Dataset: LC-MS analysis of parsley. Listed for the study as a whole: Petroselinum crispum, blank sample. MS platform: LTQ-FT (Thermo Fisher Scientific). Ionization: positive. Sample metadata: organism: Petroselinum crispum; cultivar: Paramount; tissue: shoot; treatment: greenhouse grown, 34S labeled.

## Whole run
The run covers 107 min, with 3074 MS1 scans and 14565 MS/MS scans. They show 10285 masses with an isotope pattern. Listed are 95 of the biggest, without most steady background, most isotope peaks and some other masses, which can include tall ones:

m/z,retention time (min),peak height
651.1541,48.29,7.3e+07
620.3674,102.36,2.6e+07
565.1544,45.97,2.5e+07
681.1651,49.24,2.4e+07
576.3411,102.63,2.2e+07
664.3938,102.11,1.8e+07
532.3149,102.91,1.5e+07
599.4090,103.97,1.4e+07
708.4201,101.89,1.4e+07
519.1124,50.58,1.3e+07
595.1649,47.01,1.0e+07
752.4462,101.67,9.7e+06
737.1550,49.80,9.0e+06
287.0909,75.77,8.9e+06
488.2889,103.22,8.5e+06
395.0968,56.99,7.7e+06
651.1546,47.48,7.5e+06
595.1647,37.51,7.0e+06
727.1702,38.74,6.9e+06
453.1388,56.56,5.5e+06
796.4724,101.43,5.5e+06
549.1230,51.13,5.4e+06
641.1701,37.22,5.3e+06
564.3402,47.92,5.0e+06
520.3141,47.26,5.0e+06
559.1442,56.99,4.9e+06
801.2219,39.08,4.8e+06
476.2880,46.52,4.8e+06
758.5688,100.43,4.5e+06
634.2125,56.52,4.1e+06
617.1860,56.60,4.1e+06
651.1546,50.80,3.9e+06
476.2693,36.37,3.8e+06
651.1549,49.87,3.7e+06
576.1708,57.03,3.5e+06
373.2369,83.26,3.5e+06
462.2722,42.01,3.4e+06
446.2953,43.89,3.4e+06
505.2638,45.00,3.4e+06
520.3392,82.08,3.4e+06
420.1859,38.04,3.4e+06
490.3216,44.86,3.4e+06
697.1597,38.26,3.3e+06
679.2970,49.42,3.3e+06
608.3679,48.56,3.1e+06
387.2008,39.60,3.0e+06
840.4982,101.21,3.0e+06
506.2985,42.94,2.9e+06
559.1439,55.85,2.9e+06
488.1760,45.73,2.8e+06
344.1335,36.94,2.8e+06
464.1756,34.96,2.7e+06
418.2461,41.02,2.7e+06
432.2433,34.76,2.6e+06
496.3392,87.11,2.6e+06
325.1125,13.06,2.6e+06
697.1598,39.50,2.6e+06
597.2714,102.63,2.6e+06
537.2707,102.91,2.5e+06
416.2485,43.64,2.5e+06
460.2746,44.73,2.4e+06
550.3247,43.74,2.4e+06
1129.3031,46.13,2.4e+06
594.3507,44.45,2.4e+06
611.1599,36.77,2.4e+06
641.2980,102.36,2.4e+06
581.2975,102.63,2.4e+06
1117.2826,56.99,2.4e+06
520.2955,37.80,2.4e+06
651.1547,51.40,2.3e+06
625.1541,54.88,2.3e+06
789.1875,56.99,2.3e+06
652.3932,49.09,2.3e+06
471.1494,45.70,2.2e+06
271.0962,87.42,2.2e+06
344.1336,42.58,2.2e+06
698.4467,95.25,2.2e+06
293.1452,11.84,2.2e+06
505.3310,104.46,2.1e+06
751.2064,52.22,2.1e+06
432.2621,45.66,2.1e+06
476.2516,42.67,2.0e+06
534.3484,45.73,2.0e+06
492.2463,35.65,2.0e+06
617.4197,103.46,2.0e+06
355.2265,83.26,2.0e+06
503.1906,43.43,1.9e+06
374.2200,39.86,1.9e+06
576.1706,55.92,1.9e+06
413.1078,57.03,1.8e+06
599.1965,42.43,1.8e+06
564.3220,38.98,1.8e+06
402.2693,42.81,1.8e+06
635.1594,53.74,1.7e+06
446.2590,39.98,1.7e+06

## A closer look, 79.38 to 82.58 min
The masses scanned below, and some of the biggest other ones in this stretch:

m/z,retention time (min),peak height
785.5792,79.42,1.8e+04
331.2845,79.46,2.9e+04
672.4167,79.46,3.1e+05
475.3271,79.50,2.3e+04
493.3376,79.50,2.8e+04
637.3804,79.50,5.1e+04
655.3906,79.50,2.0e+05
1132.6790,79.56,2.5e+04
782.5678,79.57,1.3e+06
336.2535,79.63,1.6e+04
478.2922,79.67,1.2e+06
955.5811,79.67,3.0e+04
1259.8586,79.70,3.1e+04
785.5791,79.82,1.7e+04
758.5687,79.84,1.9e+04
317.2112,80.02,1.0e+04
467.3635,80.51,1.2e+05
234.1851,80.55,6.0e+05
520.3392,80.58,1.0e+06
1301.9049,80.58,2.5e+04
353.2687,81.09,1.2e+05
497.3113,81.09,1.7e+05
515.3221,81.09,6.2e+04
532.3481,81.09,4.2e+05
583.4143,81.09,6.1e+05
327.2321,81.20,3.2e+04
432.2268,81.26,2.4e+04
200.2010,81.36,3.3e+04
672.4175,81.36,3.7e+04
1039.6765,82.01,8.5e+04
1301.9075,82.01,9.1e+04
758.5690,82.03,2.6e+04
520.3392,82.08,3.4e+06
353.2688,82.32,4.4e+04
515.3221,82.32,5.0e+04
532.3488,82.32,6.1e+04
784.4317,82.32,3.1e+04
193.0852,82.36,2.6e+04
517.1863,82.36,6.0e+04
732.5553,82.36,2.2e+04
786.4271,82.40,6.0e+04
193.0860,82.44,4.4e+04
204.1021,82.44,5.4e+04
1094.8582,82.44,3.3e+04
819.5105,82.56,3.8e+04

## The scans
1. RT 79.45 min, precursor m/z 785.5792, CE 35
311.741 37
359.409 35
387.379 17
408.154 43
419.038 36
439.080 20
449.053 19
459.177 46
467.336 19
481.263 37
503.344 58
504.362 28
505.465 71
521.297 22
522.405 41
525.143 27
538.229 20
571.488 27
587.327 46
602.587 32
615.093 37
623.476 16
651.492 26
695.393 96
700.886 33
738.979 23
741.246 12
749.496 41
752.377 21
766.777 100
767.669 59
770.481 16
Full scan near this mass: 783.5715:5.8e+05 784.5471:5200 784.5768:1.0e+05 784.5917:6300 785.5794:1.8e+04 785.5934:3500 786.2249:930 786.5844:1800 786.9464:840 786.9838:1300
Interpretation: Tentative composition C43H82N2O8P+. Much of the strong signal is not assigned to this ion.

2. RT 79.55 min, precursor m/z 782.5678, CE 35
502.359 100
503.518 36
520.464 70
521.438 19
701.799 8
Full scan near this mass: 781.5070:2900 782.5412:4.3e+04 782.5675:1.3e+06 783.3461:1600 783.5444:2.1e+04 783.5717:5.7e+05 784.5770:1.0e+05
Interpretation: A weak lead: PC 36:4, C44H80NO8P, [M+H]+.
Peaks: 503.518 C35H67O+; 502.359 C31H51O3P+•

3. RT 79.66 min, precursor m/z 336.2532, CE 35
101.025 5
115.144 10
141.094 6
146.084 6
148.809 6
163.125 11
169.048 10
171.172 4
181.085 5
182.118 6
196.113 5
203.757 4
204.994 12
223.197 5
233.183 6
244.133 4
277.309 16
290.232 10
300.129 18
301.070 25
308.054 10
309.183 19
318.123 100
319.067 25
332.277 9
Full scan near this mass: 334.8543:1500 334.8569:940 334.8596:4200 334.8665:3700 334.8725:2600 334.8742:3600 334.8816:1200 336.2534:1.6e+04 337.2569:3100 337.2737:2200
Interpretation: Tentative composition C20H34NO3+. Much of the strong signal is not assigned to this ion.

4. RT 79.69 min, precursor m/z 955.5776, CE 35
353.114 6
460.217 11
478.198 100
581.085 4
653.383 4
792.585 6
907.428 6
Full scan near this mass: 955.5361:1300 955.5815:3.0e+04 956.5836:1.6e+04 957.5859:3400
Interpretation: A weak lead: LPE 18:2, C23H44NO7P, [2M+H]+. This ion alone may not settle the call.

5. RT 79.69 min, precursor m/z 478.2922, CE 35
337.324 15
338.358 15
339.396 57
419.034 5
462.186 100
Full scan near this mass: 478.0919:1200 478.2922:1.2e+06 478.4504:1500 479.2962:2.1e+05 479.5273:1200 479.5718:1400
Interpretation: Tentative composition C23H45NO7P+. This scan alone may not settle the call. Much of the strong signal is not assigned to this ion.

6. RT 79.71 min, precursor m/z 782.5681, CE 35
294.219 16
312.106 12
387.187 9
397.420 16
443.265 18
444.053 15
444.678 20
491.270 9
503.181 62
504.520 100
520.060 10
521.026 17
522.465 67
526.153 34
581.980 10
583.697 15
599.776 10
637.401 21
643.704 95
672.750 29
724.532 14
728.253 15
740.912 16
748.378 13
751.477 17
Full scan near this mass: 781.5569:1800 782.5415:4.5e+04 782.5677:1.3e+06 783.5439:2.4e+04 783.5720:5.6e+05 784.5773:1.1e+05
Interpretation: Tentative composition C44H81NO8P+. Much of the strong signal is not assigned to this ion.

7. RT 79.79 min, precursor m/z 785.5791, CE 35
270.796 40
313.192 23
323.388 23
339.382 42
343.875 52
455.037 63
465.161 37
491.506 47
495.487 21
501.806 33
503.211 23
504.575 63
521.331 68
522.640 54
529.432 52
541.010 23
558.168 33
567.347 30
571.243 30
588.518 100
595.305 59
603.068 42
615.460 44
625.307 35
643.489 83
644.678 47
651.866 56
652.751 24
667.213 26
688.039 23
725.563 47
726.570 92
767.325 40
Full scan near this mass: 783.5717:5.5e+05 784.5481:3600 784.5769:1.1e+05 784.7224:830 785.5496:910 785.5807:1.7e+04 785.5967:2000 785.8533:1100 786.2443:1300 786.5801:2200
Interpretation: Tentative composition C43H82N2O8P+. Much of the strong signal is not assigned to this ion.

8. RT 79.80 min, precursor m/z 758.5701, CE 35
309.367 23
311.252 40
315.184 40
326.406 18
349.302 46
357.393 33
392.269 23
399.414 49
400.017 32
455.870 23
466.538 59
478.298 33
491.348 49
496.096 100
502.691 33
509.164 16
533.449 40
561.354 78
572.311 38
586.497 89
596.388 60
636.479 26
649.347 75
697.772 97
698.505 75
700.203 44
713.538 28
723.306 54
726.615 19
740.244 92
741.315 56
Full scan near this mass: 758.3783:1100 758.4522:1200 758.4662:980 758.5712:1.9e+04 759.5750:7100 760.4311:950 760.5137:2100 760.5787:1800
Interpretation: Tentative composition C42H81NO8P+. Much of the strong signal is not assigned to this ion.

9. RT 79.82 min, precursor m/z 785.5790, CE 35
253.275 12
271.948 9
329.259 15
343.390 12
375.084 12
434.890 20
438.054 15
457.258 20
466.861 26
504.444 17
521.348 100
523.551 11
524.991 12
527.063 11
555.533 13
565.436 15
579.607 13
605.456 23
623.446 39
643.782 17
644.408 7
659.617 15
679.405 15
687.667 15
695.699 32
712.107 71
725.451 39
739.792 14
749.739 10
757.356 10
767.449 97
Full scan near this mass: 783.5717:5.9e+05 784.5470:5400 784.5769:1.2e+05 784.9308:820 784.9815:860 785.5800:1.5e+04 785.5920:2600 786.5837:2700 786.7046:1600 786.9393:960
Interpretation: Tentative composition C43H82N2O8P+. Much of the strong signal is not assigned to this ion.

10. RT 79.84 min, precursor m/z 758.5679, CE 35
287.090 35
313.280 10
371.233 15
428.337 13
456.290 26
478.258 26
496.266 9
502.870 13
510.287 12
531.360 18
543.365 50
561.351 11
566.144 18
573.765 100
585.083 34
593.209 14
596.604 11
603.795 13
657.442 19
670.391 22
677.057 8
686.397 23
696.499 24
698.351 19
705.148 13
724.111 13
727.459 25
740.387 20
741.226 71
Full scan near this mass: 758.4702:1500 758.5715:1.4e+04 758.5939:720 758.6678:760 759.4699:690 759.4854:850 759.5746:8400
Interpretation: Tentative composition C42H81NO8P+. Much of the strong signal is not assigned to this ion.

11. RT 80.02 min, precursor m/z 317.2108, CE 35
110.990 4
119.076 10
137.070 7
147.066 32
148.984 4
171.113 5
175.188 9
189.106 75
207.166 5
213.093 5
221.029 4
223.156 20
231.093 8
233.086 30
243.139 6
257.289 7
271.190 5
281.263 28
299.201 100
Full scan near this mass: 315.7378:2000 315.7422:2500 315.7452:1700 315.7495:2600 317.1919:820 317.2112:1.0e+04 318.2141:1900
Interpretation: Composition C20H29O3+; not identified further. Much of the strong signal is not assigned to this ion.

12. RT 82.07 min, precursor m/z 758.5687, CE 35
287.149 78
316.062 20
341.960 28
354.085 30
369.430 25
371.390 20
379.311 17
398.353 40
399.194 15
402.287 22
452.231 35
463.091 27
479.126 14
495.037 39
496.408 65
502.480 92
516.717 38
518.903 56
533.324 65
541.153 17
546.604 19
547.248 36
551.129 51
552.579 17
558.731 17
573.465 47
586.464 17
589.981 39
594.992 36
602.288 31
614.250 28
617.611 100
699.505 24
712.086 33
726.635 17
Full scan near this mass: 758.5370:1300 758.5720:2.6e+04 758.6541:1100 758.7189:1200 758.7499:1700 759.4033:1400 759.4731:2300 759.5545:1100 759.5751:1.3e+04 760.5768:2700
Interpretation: A weak lead: PC 34:2, C42H80NO8P, [M+H]+.

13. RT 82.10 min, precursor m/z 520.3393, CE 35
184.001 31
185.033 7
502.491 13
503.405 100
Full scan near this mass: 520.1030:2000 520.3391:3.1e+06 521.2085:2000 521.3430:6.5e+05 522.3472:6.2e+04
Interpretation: Tentative composition C26H51NO7P+. Much of the strong signal is not assigned to this ion.

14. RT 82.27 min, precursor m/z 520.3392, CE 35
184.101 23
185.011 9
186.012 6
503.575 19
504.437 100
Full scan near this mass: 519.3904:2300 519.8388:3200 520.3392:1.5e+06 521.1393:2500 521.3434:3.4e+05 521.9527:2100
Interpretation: Tentative composition C26H51NO7P+. Much of the strong signal is not assigned to this ion.

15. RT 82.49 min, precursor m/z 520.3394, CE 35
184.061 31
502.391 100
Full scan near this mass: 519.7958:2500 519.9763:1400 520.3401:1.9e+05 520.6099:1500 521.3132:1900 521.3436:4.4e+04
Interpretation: Tentative composition C26H51NO7P+. Much of the strong signal is not assigned to this ion.

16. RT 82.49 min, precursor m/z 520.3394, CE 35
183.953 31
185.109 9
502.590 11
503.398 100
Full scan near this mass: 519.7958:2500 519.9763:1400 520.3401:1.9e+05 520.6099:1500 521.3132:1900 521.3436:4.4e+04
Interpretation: Tentative composition C26H51NO7P+. Much of the strong signal is not assigned to this ion.

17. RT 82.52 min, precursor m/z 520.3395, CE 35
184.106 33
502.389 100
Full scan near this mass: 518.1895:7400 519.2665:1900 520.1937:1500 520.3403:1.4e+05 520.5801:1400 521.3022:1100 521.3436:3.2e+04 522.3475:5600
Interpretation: Tentative composition C26H51NO7P+. This scan alone may not settle the call. Much of the strong signal is not assigned to this ion.

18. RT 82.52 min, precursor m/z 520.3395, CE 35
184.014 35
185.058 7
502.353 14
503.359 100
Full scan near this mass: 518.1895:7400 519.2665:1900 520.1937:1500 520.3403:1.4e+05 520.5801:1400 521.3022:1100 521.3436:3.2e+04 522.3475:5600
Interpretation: Tentative composition C26H51NO7P+. Much of the strong signal is not assigned to this ion.

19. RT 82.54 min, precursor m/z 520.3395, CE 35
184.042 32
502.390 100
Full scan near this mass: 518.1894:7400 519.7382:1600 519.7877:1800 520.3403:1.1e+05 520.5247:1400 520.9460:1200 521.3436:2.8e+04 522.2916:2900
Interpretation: Tentative composition C26H51NO7P+. This scan alone may not settle the call. Much of the strong signal is not assigned to this ion.

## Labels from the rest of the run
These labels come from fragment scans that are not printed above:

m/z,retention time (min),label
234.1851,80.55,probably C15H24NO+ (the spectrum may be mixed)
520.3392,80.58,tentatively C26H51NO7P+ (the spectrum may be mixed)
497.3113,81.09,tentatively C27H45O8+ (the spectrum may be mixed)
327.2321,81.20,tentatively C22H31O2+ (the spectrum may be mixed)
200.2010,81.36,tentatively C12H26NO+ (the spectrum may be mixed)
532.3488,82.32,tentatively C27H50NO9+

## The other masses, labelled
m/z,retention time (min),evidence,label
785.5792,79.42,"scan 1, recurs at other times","tentatively C43H82N2O8P+ (the spectrum may be mixed) (perhaps background, or a peak's tail)"
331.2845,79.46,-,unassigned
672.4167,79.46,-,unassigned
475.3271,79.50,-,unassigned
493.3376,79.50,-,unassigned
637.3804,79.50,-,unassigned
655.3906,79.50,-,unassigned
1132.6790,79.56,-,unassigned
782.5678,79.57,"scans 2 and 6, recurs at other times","tentatively PC 36:4, C44H80NO8P [M+H]+ (perhaps background, or a peak's tail)"
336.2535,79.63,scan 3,tentatively C20H34NO3+ (the spectrum may be mixed)
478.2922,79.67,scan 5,tentatively C23H45NO7P+ (the spectrum may be mixed)
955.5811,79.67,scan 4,"tentatively LPE 18:2, C23H44NO7P [2M+H]+"
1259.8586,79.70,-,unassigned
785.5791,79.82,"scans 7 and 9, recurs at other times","tentatively C43H82N2O8P+ (the spectrum may be mixed) (perhaps background, or a peak's tail)"
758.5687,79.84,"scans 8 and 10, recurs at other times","tentatively C42H81NO8P+ (the spectrum may be mixed) (perhaps background, or a peak's tail)"
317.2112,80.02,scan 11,probably C20H29O3+ (the spectrum may be mixed)
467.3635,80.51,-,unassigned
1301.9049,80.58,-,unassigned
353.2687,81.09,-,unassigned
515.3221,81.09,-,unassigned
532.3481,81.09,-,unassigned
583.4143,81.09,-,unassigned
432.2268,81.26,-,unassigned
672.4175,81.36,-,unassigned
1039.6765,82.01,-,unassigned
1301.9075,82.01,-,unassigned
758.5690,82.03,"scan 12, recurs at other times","tentatively PC 34:2, C42H80NO8P [M+H]+ (perhaps background, or a peak's tail)"
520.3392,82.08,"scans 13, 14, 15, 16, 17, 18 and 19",tentatively C26H51NO7P+ (the spectrum may be mixed)
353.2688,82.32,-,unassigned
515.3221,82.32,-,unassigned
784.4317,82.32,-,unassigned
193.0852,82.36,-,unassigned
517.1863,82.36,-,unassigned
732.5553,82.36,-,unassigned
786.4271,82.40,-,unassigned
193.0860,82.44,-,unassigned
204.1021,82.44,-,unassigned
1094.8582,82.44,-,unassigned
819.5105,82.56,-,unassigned